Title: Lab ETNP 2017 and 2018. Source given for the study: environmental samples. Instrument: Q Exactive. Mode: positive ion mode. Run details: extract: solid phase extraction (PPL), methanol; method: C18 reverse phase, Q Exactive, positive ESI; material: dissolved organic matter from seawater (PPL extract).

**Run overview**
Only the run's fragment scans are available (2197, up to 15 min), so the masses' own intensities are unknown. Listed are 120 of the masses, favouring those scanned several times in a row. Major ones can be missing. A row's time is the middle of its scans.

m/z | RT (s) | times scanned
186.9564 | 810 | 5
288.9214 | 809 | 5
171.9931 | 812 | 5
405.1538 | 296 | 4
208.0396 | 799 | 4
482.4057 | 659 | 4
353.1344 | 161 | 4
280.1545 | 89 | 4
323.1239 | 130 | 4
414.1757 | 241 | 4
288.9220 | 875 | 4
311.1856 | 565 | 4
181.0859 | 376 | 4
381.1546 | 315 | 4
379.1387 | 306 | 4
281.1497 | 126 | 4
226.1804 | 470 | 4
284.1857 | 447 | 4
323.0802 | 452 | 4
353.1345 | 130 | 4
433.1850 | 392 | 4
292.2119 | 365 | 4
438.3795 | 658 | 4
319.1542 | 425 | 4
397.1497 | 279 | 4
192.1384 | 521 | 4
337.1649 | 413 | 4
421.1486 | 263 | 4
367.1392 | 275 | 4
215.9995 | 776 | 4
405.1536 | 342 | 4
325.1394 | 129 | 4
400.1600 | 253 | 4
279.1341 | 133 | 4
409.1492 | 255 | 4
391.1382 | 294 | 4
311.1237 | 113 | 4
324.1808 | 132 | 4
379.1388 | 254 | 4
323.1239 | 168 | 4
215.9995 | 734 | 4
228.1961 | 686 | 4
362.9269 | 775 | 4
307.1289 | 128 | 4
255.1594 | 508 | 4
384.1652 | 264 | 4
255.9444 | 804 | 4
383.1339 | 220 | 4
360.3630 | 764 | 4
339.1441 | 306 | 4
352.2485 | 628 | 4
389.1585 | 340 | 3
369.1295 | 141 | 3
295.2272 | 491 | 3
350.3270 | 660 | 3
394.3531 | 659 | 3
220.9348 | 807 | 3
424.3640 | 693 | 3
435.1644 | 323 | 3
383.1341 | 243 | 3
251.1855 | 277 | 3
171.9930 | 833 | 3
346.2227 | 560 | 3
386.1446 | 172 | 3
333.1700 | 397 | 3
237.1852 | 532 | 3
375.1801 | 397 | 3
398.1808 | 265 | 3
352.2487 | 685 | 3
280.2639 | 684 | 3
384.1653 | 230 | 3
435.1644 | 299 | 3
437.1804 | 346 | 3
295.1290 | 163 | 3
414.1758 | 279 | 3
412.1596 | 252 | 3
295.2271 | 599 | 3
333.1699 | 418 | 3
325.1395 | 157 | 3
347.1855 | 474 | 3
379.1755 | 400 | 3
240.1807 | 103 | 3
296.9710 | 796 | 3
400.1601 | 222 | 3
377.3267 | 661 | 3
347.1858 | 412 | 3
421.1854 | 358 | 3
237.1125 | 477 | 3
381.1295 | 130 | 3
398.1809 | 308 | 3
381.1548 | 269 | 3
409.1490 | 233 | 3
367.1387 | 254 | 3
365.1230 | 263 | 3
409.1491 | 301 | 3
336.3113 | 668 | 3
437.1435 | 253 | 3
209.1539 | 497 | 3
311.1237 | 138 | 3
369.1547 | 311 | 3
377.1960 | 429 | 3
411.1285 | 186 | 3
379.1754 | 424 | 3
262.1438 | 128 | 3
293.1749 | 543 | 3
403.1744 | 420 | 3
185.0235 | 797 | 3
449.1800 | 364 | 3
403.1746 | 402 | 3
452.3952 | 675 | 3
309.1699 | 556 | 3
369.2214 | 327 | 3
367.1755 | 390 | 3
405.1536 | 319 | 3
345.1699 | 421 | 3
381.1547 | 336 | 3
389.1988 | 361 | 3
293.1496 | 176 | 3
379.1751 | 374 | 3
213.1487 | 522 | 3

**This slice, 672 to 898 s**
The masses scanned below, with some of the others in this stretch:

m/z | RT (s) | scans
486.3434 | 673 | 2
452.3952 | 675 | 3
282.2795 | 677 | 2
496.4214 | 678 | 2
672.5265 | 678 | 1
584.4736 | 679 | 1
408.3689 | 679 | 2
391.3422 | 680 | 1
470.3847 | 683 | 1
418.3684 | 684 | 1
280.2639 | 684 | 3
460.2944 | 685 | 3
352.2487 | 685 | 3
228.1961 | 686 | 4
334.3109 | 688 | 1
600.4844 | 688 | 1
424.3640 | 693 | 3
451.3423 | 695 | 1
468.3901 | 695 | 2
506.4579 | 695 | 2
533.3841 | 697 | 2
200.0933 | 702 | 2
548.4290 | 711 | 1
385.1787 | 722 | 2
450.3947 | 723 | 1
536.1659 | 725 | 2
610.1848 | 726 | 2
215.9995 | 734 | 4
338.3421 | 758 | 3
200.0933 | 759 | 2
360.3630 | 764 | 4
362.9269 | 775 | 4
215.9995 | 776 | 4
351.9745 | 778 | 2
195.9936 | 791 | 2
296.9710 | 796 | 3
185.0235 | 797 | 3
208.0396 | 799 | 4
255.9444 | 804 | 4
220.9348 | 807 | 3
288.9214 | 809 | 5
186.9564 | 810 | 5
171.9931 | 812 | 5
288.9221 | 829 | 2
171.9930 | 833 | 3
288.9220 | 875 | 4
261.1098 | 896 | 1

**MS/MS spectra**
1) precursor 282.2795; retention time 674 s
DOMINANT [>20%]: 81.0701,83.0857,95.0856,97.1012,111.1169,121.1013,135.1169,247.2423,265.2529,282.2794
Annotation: Tentatively the lipid FA 18:1 amide (C18H35NO, [M+H]+). Confidence 0.52.
Peak assignments:
81.0701 C6H9+
83.0857 C6H11+
95.0856 C7H11+
97.1012 C7H13+
111.1169 C8H15+
121.1013 C9H13+
135.1169 C10H15+
247.2423 C18H31+
265.2529 C18H33O+
282.2794 C18H36NO+ (precursor)

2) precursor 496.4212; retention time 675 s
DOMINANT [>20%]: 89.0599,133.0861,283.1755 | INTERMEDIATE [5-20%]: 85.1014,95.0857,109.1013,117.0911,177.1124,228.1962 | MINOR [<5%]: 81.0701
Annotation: Tentatively 3,6,9,12,15,18-Hexaoxadotriacontan-1-ol, CCCCCCCCCCCCCCOCCOCCOCCOCCOCCOCCO or a related isomer (C26H54O7, [M+NH4]+). Confidence 0.57. Likely class: Organooxygen compounds.
Peak assignments:
81.0701 C6H9+
85.1014 C6H13+
95.0857 C7H11+
109.1013 C8H13+
117.0911 C6H13O2+
228.1962 C13H26NO2+
283.1755 C12H27O7+

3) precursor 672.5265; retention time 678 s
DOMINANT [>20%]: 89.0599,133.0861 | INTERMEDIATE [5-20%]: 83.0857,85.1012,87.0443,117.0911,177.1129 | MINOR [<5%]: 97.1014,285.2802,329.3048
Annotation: Tentatively CCCCCCCCCCCCCCOCCOCCOCCOCCOCCOCCOCCOCCOCCOCCO or a related isomer (C34H70O11, [M+NH4]+). Confidence 0.56. Likely class: Organooxygen compounds.
Peak assignments:
83.0857 C6H11+
85.1012 C6H13+
87.0443 C4H7O2+
89.0599 C4H9O2+
97.1014 C7H13+
117.0911 C6H13O2+
133.0861 C6H13O3+
177.1129 C8H17O4+

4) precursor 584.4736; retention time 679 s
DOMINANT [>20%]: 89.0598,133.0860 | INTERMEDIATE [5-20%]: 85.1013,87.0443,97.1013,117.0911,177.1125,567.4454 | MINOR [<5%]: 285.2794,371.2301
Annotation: Tentatively CCCCCCCCCCCCCCOCCOCCOCCOCCOCCOCCOCCOCCO or a related isomer (C30H62O9, [M+NH4]+). Confidence 0.65. Likely class: Organooxygen compounds.
Peak assignments:
85.1013 C6H13+
87.0443 C4H7O2+
89.0598 C4H9O2+
97.1013 C7H13+
117.0911 C6H13O2+
133.0860 C6H13O3+
177.1125 C8H17O4+
285.2794 C18H37O2+

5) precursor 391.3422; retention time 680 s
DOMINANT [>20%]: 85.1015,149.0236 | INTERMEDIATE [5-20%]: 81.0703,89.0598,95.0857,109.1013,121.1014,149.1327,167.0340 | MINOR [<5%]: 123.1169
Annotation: Likely formula C22H46O5 ([M+H]+, ion C22H47O5+).

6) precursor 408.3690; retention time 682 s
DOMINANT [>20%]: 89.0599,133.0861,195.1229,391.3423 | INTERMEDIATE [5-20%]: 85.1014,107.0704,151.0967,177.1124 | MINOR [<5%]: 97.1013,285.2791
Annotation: Appears at about the same time as scan 5, and the two masses fit one molecule, C22H46O5, as [M+H]+ there and [M+NH4]+ here. Tentatively 2-[2-[2-(2-tetradecoxyethoxy)ethoxy]ethoxy]ethanol, CCCCCCCCCCCCCCOCCOCCOCCOCCO or a related isomer (C22H46O5, [M+NH4]+). Confidence 0.69.
Peak assignments:
85.1014 C6H13+
107.0704 C4H11O3+
151.0967 C6H15O4+
195.1229 C8H19O5+
391.3423 C22H47O5+

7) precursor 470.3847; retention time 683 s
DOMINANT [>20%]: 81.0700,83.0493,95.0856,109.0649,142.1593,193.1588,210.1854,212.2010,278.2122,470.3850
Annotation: The ion is C27H52NO5+. This scan alone may not settle the call. Confidence 0.96.
Peak assignments:
81.0700 C6H9+
83.0493 C5H7O+
95.0856 C7H11+
109.0649 C7H9O+
193.1588 C13H21O+
210.1854 C13H24NO+
212.2010 C13H26NO+
470.3850 C27H52NO5+ (precursor)

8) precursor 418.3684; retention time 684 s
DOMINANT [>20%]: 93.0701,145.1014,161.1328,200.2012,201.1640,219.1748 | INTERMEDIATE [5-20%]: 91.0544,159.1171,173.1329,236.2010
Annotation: Best ion formula, uncertain: C27H48NO2+. Confidence 0.79.
Peak assignments:
91.0544 C7H7+
93.0701 C7H9+
145.1014 C11H13+
159.1171 C12H15+
161.1328 C12H17+
173.1329 C13H17+
200.2012 C12H26NO+
201.1640 C15H21+
219.1748 C15H23O+
236.2010 C15H26NO+

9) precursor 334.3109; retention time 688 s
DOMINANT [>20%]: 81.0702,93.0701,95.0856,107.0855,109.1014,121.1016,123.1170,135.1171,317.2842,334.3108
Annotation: The ion is C22H40NO+. Confidence 1.00.
Peak assignments:
81.0702 C6H9+
93.0701 C7H9+
95.0856 C7H11+
107.0855 C8H11+
109.1014 C8H13+
121.1016 C9H13+
123.1170 C9H15+
135.1171 C10H15+
317.2842 C22H37O+
334.3108 C22H40NO+ (precursor)

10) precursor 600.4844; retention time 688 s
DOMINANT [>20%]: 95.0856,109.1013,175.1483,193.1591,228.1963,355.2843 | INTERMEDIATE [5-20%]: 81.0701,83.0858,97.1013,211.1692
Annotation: Formula C34H65NO7 ([M+H]+), rings plus double bonds: 3. No structure assigned.
Peak assignments:
81.0701 C6H9+
83.0858 C6H11+
95.0856 C7H11+
97.1013 C7H13+
109.1013 C8H13+
175.1483 C13H19+
193.1591 C13H21O+
211.1692 C13H23O2+
228.1963 C13H26NO2+
355.2843 C21H39O4+

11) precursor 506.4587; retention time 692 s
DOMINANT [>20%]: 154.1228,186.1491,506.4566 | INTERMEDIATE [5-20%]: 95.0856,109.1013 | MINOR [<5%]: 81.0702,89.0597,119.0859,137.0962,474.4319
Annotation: Likely formula C32H59NO3 ([M+H]+, ion C32H60NO3+). Confidence 0.91.
Peak assignments:
81.0702 C6H9+
95.0856 C7H11+
109.1013 C8H13+
137.0962 C9H13O+
154.1228 C9H16NO+
186.1491 C10H20NO2+
474.4319 C31H56NO2+
506.4566 C32H60NO3+ (precursor)
Possible structures for C32H59NO3 [M+H]+ (probability):
20% CCCCCCCCC=CCCCCCCCCCCCC(=O)NCC1(CC(=O)OC)CCCCC1 (in silico)
80% other

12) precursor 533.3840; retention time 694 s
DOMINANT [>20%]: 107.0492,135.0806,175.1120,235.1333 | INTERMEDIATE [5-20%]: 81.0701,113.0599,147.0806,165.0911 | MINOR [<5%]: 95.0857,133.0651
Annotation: Best ion formula, uncertain: C32H53O6+. Confidence 0.79.
Peak assignments:
81.0701 C6H9+
95.0857 C7H11+
107.0492 C7H7O+
113.0599 C6H9O2+
133.0651 C9H9O+
135.0806 C9H11O+
147.0806 C10H11O+
165.0911 C10H13O2+
175.1120 C12H15O+
235.1333 C14H19O3+

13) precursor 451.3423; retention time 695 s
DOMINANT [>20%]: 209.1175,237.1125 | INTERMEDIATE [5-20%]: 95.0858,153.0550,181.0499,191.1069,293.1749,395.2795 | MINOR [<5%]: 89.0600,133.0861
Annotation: Best ion formula, uncertain: C27H47O5+. The call may need more than this one scan. Confidence 0.71.
Peak assignments:
95.0858 C7H11+
153.0550 C8H9O3+
181.0499 C9H9O4+
191.1069 C12H15O2+
209.1175 C12H17O3+
237.1125 C13H17O4+
293.1749 C17H25O4+
395.2795 C23H39O5+

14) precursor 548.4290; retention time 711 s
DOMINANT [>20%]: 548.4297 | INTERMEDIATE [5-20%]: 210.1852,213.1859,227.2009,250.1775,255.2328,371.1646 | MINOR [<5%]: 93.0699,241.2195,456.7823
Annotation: Likely formula C31H59NO5 ([M+Na]+, ion C31H59NNaO5+). Confidence 0.91. Likely class: Carboxylic acids and derivatives. This ion alone may not settle the call.
Peak assignments:
93.0699 C7H9+
210.1852 C13H24NO+
213.1859 C13H25O2+
227.2009 C14H27O2+
250.1775 C13H25NNaO2+
255.2328 C16H31O2+
548.4297 C31H59NNaO5+ (precursor)

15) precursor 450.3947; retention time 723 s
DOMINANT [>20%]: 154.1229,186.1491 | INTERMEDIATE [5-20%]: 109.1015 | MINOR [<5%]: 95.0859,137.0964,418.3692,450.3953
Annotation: Likely formula C28H51NO3 ([M+H]+, ion C28H52NO3+). Confidence 0.99. Likely class: Fatty Acyls.
Peak assignments:
109.1015 C8H13+
137.0964 C9H13O+
154.1229 C9H16NO+
186.1491 C10H20NO2+
450.3953 C28H52NO3+ (precursor)
Possible structures for C28H51NO3 [M+H]+ (probability):
15% CCCCCCCCC=CCCCCCCCC(=O)NCC1(CC(=O)OC)CCCCC1 (in silico)
85% other

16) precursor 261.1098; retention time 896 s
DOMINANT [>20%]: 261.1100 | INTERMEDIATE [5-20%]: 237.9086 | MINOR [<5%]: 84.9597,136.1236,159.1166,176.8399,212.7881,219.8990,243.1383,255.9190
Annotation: Reads as inorganic or metal-containing ion. This scan alone may not settle the call. Confidence 0.78.

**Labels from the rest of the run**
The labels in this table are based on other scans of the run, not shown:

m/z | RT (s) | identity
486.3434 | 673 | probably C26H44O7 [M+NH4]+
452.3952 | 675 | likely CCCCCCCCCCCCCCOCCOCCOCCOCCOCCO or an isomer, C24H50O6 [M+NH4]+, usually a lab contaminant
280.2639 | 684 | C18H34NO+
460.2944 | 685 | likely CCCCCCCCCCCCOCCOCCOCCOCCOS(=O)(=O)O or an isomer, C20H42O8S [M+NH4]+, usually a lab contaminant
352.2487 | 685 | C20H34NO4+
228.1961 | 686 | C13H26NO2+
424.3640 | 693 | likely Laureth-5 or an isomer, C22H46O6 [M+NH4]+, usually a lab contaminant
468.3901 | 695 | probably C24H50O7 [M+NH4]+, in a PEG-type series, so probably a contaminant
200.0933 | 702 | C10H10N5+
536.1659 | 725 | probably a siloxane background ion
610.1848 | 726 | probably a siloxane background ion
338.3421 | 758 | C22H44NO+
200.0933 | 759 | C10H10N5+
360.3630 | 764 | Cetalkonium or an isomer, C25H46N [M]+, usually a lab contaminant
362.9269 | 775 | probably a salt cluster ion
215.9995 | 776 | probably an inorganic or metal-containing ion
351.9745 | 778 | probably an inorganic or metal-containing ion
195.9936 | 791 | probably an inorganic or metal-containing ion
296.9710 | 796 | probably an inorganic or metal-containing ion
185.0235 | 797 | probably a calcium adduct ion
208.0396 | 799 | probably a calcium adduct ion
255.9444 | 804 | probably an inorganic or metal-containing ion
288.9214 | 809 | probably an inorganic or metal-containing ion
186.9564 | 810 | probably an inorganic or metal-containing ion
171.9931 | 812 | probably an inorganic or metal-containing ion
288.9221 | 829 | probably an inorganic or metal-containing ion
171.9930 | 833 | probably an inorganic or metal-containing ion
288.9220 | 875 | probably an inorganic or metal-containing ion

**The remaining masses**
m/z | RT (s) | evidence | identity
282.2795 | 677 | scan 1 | tentatively FA 18:1 amide, C18H35NO [M+H]+, usually a lab contaminant
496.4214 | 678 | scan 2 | tentatively 3,6,9,12,15,18-Hexaoxadotriacontan-1-ol or an isomer, C26H54O7 [M+NH4]+, usually a lab contaminant
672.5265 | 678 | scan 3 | tentatively CCCCCCCCCCCCCCOCCOCCOCCOCCOCCOCCOCCOCCOCCOCCO or an isomer, C34H70O11 [M+NH4]+, usually a lab contaminant
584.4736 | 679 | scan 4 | tentatively CCCCCCCCCCCCCCOCCOCCOCCOCCOCCOCCOCCOCCO or an isomer, C30H62O9 [M+NH4]+, usually a lab contaminant
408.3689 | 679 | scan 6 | tentatively 2-[2-[2-(2-tetradecoxyethoxy)ethoxy]ethoxy]ethanol or an isomer, C22H46O5 [M+NH4]+, usually a lab contaminant
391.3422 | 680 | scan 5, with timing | probably [M+H]+ of the molecule that gives 408.3689 (C22H46O5), usually a lab contaminant
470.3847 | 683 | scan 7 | probably C27H52NO5+
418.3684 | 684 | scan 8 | tentatively C27H48NO2+
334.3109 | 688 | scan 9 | C22H40NO+
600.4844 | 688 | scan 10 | probably C34H65NO7 [M+H]+
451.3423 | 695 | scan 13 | tentatively C27H47O5+
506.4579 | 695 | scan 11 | probably C32H59NO3 [M+H]+
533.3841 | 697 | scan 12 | tentatively C32H53O6+
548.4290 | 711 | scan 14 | probably C31H59NO5 [M+Na]+
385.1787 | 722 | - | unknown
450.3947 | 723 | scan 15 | probably C28H51NO3 [M+H]+
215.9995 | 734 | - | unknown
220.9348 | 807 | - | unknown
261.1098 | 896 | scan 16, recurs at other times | probably an inorganic or metal-containing ion (perhaps background, or a peak's tail)

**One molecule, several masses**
- At 679 s, 2 masses probably come from one molecule, tentatively 2-[2-[2-(2-tetradecoxyethoxy)ethoxy]ethoxy]ethanol or an isomer (C22H46O5), usually a lab contaminant: 408.3689 [M+NH4]+ and 391.3422 [M+H]+.